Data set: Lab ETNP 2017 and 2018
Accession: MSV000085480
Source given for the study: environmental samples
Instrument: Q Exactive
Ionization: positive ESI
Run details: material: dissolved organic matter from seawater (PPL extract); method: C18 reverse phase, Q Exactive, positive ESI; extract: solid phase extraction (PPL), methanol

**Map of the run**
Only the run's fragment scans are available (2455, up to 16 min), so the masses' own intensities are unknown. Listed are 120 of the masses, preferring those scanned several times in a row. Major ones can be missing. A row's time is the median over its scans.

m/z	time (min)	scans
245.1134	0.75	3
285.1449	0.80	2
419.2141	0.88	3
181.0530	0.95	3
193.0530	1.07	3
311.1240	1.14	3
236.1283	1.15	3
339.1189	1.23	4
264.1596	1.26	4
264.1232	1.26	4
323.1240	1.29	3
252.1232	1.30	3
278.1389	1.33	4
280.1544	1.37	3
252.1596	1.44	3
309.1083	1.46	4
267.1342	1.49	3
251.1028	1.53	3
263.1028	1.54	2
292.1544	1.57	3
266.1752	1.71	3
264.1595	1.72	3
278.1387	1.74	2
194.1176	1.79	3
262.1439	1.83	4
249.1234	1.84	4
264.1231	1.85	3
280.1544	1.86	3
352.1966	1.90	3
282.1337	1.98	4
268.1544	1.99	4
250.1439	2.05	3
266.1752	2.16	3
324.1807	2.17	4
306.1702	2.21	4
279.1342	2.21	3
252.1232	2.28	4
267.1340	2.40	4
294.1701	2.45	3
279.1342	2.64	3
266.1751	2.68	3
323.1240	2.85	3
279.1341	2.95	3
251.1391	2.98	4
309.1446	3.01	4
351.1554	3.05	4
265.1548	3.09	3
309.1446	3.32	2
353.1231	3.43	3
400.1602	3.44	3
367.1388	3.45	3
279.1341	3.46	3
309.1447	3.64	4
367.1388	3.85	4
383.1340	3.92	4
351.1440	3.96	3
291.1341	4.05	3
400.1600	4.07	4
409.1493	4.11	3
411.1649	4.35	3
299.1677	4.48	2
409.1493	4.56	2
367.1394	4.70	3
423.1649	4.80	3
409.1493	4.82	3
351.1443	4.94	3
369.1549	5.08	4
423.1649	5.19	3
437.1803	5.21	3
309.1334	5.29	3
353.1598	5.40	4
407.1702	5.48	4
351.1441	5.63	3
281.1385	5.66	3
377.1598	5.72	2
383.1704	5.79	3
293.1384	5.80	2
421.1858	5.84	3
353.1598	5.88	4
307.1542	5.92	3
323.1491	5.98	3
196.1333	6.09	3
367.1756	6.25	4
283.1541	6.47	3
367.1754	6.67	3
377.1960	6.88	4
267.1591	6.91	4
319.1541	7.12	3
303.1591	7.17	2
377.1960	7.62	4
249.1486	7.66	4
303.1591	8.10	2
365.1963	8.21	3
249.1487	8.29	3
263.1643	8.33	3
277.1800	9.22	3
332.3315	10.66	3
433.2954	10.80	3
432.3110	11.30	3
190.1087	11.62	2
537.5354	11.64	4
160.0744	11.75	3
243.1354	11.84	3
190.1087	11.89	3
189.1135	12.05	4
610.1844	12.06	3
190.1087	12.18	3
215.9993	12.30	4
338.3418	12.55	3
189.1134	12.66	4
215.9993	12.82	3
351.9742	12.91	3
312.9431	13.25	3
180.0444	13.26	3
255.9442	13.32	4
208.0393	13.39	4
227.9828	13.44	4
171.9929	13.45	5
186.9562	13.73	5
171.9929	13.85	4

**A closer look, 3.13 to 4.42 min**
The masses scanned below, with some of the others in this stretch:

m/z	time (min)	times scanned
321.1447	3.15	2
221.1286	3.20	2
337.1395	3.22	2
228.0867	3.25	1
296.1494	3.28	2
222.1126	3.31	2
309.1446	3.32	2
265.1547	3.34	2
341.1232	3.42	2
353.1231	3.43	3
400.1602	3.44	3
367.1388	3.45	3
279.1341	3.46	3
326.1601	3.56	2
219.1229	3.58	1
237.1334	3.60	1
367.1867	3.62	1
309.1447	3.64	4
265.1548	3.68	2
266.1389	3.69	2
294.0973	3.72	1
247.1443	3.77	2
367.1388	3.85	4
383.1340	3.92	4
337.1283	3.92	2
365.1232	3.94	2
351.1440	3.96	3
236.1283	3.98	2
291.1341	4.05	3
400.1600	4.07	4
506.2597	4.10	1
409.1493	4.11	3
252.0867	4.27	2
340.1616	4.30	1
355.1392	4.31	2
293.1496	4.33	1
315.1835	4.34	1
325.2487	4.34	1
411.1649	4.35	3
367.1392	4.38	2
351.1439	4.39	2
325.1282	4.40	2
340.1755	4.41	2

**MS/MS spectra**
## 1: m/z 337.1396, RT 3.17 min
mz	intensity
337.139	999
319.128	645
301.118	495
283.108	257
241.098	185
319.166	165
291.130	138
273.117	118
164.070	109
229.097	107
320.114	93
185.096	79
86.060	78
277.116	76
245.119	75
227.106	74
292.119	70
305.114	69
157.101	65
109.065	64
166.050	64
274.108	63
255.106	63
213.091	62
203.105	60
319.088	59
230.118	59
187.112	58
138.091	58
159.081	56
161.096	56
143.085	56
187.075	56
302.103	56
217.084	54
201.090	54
Ion formula probably C16H21N2O6+.
Peaks: 86.060 C4H8NO+; 109.065 C7H9O+; 138.091 C8H12NO+; 143.085 C11H11+; 157.101 C12H13+; 159.081 C11H11O+; 161.096 C11H13O+; 164.070 C9H10NO2+; 166.050 C8H8NO3+; 185.096 C13H13O+; 187.075 C12H11O2+; 187.112 C13H15O+; 201.090 C13H13O2+; 213.091 C14H13O2+; 227.106 C15H15O2+; 229.097 C13H13N2O2+; 230.118 C14H16NO2+; 241.098 C14H13N2O2+; 274.108 C15H16NO4+; 283.108 C16H15N2O3+; 292.119 C15H18NO5+; 301.118 C16H17N2O4+; 302.103 C16H16NO5+; 305.114 C15H17N2O5+; 319.128 C16H19N2O5+; 320.114 C16H18NO6+; 337.139 C16H21N2O6+ (precursor)

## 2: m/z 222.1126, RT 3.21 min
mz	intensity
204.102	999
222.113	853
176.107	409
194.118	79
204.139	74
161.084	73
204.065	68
C12H16NO3+; most likely C12H15NO3 as [M+H]+. No structure assigned.
Peaks: 176.107 C11H14NO+; 194.118 C11H16NO2+; 204.102 C12H14NO2+; 222.113 C12H16NO3+ (precursor)

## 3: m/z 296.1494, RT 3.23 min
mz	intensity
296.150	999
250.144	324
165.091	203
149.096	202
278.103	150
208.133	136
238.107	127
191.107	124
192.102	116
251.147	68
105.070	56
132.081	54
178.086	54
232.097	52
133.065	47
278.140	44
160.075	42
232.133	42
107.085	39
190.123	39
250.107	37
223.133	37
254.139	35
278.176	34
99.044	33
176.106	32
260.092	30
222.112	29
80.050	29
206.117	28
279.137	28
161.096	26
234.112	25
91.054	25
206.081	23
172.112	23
C15H22NO5+; most likely C15H21NO5 as [M+H]+. No structure assigned.
Peaks: 80.050 C5H6N+; 91.054 C7H7+; 99.044 C5H7O2+; 105.070 C8H9+; 107.085 C8H11+; 132.081 C9H10N+; 133.065 C9H9O+; 149.096 C10H13O+; 160.075 C10H10NO+; 161.096 C11H13O+; 165.091 C10H13O2+; 172.112 C12H14N+; 176.106 C11H14NO+; 178.086 C10H12NO2+; 190.123 C12H16NO+; 191.107 C12H15O2+; 192.102 C11H14NO2+; 206.081 C11H12NO3+; 206.117 C12H16NO2+; 208.133 C12H18NO2+; 222.112 C12H16NO3+; 223.133 C13H19O3+; 232.097 C13H14NO3+; 232.133 C14H18NO2+; 234.112 C13H16NO3+; 238.107 C12H16NO4+; 250.107 C13H16NO4+; 250.144 C14H20NO3+; 254.139 C13H20NO4+; 278.140 C15H20NO4+; 296.150 C15H22NO5+ (precursor)

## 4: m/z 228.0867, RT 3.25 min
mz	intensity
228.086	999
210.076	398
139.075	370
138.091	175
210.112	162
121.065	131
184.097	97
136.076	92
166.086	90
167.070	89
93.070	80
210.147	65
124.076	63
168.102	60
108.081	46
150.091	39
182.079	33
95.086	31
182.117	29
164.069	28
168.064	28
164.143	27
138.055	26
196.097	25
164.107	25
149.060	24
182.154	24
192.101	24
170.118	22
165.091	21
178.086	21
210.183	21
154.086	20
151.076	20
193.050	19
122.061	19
C10H14NO5+; most likely C10H13NO5 as [M+H]+. No structure assigned.
Peaks: 93.070 C7H9+; 95.086 C7H11+; 108.081 C7H10N+; 121.065 C8H9O+; 122.061 C7H8NO+; 124.076 C7H10NO+; 136.076 C8H10NO+; 138.055 C7H8NO2+; 138.091 C8H12NO+; 139.075 C8H11O2+; 149.060 C9H9O2+; 150.091 C9H12NO+; 151.076 C9H11O2+; 154.086 C8H12NO2+; 166.086 C9H12NO2+; 167.070 C9H11O3+; 184.097 C9H14NO3+; 193.050 C10H9O4+; 210.076 C10H12NO4+; 228.086 C10H14NO5+ (precursor)

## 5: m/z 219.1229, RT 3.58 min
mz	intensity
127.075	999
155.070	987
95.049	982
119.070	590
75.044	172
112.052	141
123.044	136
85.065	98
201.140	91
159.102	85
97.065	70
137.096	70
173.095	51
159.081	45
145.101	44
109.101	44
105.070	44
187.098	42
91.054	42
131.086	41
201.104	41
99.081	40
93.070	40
C10H19O5+; most likely C10H18O5 as [M+H]+. No structure assigned.
Peaks: 75.044 C3H7O2+; 85.065 C5H9O+; 91.054 C7H7+; 93.070 C7H9+; 95.049 C6H7O+; 97.065 C6H9O+; 99.081 C6H11O+; 105.070 C8H9+; 109.101 C8H13+; 119.070 C5H11O3+; 123.044 C7H7O2+; 127.075 C7H11O2+; 137.096 C9H13O+; 155.070 C8H11O3+; 159.102 C8H15O3+

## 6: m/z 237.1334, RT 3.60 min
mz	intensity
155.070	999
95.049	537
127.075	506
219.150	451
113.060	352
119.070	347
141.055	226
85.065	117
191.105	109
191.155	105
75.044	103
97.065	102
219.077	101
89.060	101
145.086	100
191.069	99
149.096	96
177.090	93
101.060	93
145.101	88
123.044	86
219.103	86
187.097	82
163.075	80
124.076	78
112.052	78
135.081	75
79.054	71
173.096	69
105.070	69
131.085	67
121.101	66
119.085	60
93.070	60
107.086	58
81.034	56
C10H21O6+; most likely C10H20O6 as [M+H]+. No structure assigned.
Peaks: 75.044 C3H7O2+; 79.054 C6H7+; 81.034 C5H5O+; 85.065 C5H9O+; 89.060 C4H9O2+; 93.070 C7H9+; 95.049 C6H7O+; 97.065 C6H9O+; 101.060 C5H9O2+; 105.070 C8H9+; 107.086 C8H11+; 113.060 C6H9O2+; 119.070 C5H11O3+; 123.044 C7H7O2+; 127.075 C7H11O2+; 141.055 C7H9O3+; 155.070 C8H11O3+; 187.097 C9H15O4+

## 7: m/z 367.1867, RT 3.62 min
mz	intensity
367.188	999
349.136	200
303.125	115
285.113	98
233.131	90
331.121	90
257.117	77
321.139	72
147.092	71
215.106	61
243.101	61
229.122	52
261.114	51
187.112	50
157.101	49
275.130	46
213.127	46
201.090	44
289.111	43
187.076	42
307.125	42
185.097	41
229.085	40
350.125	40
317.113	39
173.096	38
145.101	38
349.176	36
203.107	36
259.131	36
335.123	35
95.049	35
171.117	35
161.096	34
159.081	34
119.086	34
Ion formula probably C18H27N2O6+. Another ion of the same compound would help confirm this.
Peaks: 95.049 C6H7O+; 119.086 C9H11+; 147.092 C9H11N2+; 157.101 C12H13+; 159.081 C11H11O+; 161.096 C11H13O+; 171.117 C13H15+; 173.096 C12H13O+; 185.097 C13H13O+; 187.076 C12H11O2+; 187.112 C13H15O+; 201.090 C13H13O2+; 203.107 C13H15O2+; 213.127 C15H17O+; 215.106 C14H15O2+; 229.122 C15H17O2+; 243.101 C15H15O3+; 257.117 C16H17O3+; 285.113 C17H17O4+; 349.176 C18H25N2O5+; 367.188 C18H27N2O6+ (precursor)

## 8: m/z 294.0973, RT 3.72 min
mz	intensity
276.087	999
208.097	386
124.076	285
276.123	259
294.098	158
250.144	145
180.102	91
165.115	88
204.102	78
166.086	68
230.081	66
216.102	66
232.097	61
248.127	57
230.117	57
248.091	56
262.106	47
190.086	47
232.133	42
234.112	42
C14H16NO6+; most likely C14H15NO6 as [M+H]+. No structure assigned.
Peaks: 124.076 C7H10NO+; 166.086 C9H12NO2+; 180.102 C10H14NO2+; 190.086 C11H12NO2+; 204.102 C12H14NO2+; 208.097 C11H14NO3+; 216.102 C13H14NO2+; 230.081 C13H12NO3+; 232.097 C13H14NO3+; 248.091 C13H14NO4+; 276.087 C14H14NO5+; 294.098 C14H16NO6+ (precursor)

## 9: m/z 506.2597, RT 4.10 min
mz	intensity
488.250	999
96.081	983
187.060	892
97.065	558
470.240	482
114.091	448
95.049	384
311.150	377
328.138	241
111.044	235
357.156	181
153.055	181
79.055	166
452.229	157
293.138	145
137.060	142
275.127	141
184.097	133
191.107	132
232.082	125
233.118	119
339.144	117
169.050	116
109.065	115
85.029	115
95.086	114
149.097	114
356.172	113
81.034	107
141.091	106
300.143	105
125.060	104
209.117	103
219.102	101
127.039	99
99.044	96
C23H40NO11+; most likely C23H39NO11 as [M+H]+. No structure assigned.
Peaks: 79.055 C6H7+; 81.034 C5H5O+; 85.029 C4H5O2+; 95.049 C6H7O+; 95.086 C7H11+; 96.081 C6H10N+; 97.065 C6H9O+; 99.044 C5H7O2+; 109.065 C7H9O+; 111.044 C6H7O2+; 114.091 C6H12NO+; 125.060 C7H9O2+; 127.039 C6H7O3+; 137.060 C8H9O2+; 141.091 C8H13O2+; 149.097 C10H13O+; 153.055 C8H9O3+; 169.050 C8H9O4+; 184.097 C9H14NO3+; 187.060 C8H11O5+; 191.107 C12H15O2+; 209.117 C12H17O3+; 219.102 C13H15O3+; 232.082 C9H14NO6+; 233.118 C14H17O3+; 357.156 C20H23NO5+•; 452.229 C23H34NO8+; 470.240 C23H36NO9+; 488.250 C23H38NO10+

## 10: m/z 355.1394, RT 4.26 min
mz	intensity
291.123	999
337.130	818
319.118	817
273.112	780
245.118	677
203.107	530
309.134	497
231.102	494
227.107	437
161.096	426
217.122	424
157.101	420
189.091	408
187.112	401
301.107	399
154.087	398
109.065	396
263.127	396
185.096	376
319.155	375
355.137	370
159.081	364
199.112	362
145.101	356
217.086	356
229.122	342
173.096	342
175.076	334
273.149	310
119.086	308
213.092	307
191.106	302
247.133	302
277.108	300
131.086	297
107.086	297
C17H23O8+; most likely C17H22O8 as [M+H]+. No structure assigned.
Peaks: 107.086 C8H11+; 109.065 C7H9O+; 119.086 C9H11+; 131.086 C10H11+; 157.101 C12H13+; 159.081 C11H11O+; 161.096 C11H13O+; 173.096 C12H13O+; 175.076 C11H11O2+; 185.096 C13H13O+; 187.112 C13H15O+; 189.091 C12H13O2+; 191.106 C12H15O2+; 199.112 C14H15O+; 203.107 C13H15O2+; 213.092 C14H13O2+; 217.086 C13H13O3+; 217.122 C14H17O2+; 227.107 C15H15O2+; 229.122 C15H17O2+; 231.102 C14H15O3+; 245.118 C15H17O3+; 247.133 C15H19O3+; 273.112 C16H17O4+; 291.123 C16H19O5+; 301.107 C17H17O5+; 309.134 C16H21O6+; 319.118 C17H19O6+; 355.137 C17H23O8+ (precursor)

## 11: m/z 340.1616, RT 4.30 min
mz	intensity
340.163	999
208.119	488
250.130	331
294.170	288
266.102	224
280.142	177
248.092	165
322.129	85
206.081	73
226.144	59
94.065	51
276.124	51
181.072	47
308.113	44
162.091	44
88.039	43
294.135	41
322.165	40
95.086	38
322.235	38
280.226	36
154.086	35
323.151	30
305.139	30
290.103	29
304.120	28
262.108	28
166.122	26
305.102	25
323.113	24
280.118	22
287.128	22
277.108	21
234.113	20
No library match. No confident formula. Neutral losses: C5H8O4 to 208.119. Fragments with one fitting formula: 166.122 C10H16NO+, 162.091 C10H12NO+, 154.086 C8H12NO2+, 95.086 C7H11+, 94.065 C6H8N+, 88.039 C3H6NO2+.

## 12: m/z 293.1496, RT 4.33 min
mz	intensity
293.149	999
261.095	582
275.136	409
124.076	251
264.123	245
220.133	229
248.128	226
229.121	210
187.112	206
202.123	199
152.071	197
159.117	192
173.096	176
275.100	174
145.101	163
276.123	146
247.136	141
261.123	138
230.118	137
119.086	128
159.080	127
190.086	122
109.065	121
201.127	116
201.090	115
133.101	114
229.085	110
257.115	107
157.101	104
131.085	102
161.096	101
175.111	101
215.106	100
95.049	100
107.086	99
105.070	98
C15H21N2O4+; most likely C15H20N2O4 as [M+H]+. No structure assigned.
Ranked candidates for C15H20N2O4 [M+H]+: Epiderstatin, CC1CC(C)C(O)=NC1=CC(=O)CC1CC(=O)N=C(O)C1, p=0.22; Bripiodionen, CC(C)C1OC(=C2C(=O)C(CC(N)=O)N=C2O)C=CC1C, p=0.09; none of these, p=0.69
Peaks: 95.049 C6H7O+; 105.070 C8H9+; 107.086 C8H11+; 109.065 C7H9O+; 119.086 C9H11+; 124.076 C7H10NO+; 131.085 C10H11+; 152.071 C8H10NO2+; 157.101 C12H13+; 159.080 C11H11O+; 161.096 C11H13O+; 173.096 C12H13O+; 175.111 C12H15O+; 187.112 C13H15O+; 190.086 C11H12NO2+; 201.127 C14H17O+; 202.123 C13H16NO+; 220.133 C13H18NO2+; 230.118 C14H16NO2+; 248.128 C14H18NO3+; 261.123 C14H17N2O3+; 264.123 C14H18NO4+; 276.123 C15H18NO4+; 293.149 C15H21N2O4+ (precursor)

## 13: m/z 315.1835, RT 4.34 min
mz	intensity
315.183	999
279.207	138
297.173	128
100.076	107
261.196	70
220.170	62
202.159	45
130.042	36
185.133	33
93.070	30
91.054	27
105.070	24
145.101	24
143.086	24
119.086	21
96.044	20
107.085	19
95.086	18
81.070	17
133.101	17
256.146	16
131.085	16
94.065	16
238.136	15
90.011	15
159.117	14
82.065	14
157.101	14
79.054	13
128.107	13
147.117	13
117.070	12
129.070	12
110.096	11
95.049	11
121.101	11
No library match. Candidate ion formulas, none certain: C16H28ClN2O2+, score 0.20. Neutral losses: H2O to 297.173, HCl to 279.207. Fragments with one fitting formula: 157.101 C12H13+, 147.117 C11H15+, 143.086 C11H11+, 131.085 C10H11+, 129.070 C10H9+, 128.107 C7H14NO+, 119.086 C9H11+, 117.070 C9H9+, 110.096 C7H12N+, 107.085 C8H11+, 105.070 C8H9+, 100.076 C5H10NO+, 96.044 C5H6NO+, 95.086 C7H11+, 95.049 C6H7O+, 94.065 C6H8N+, 93.070 C7H9+, 91.054 C7H7+, 82.065 C5H8N+, 81.070 C6H9+, 79.054 C6H7+. Commonly read as 91.054 (benzyl or tropylium), though other structures fit.

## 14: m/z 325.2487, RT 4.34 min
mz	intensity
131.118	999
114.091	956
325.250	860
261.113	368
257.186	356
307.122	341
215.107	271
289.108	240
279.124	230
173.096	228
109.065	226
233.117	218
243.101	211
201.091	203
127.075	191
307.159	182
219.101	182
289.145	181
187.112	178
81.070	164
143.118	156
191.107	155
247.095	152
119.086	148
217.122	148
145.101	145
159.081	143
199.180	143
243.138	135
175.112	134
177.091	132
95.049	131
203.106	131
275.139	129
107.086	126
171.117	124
Ion formula probably C18H33N2O3+.
Peaks: 81.070 C6H9+; 95.049 C6H7O+; 107.086 C8H11+; 109.065 C7H9O+; 114.091 C6H12NO+; 119.086 C9H11+; 127.075 C7H11O2+; 131.118 C6H15N2O+; 143.118 C7H15N2O+; 159.081 C11H11O+; 171.117 C13H15+; 173.096 C12H13O+; 175.112 C12H15O+; 177.091 C11H13O2+; 199.180 C11H23N2O+; 257.186 C13H25N2O3+; 325.250 C18H33N2O3+ (precursor)

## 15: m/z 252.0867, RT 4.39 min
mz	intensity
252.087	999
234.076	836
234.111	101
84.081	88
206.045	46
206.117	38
The ion is C12H14NO5+.
Peaks: 84.081 C5H10N+; 206.045 C10H8NO4+; 234.076 C12H12NO4+; 252.087 C12H14NO5+ (precursor)

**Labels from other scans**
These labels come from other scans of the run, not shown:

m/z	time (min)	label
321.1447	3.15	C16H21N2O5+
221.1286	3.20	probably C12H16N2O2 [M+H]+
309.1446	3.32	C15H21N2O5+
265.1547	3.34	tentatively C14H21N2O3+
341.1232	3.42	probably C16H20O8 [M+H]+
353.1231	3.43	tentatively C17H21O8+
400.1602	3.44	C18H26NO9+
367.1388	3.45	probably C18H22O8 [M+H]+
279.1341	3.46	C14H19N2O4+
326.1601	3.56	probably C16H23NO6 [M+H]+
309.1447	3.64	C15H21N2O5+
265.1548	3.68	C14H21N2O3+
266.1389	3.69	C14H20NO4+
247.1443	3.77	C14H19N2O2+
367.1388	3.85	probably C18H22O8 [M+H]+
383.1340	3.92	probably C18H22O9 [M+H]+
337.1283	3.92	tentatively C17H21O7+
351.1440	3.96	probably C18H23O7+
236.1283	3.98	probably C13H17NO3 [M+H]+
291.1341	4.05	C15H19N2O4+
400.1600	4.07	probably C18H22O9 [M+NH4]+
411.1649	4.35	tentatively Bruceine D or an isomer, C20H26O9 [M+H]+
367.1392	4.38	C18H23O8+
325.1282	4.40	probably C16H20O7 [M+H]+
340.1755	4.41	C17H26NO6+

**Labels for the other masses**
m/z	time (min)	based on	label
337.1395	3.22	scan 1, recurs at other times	tentatively C16H21N2O6+ (perhaps background, or a peak's tail)
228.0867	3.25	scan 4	probably C10H13NO5 [M+H]+
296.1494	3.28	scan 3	probably C15H21NO5 [M+H]+
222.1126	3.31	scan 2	probably C12H15NO3 [M+H]+
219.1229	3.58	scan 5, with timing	probably [M+H-H2O]+ of the molecule that gives 237.1334 (C10H20O6)
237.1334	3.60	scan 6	probably C10H20O6 [M+H]+
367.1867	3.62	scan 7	tentatively C18H27N2O6+
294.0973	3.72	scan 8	probably C14H15NO6 [M+H]+
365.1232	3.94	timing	probably [M+H-H2O]+ of the molecule that gives 383.1340 (C18H22O9)
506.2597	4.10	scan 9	probably C23H39NO11 [M+H]+
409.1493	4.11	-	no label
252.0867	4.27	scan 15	C12H14NO5+
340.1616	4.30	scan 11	no label
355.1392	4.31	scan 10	probably C17H22O8 [M+H]+
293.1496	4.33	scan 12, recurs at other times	probably C15H20N2O4 [M+H]+ (perhaps background, or a peak's tail)
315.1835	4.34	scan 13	no label
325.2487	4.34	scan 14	tentatively C18H33N2O3+
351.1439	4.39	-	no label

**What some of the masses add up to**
- At 3.60 min, 2 masses probably come from one molecule, C10H20O6: 237.1334 [M+H]+ and 219.1229 [M+H-H2O]+.
- At 3.92 min, 2 masses probably come from one molecule, C18H22O9: 383.1340 [M+H]+ and 365.1232 [M+H-H2O]+.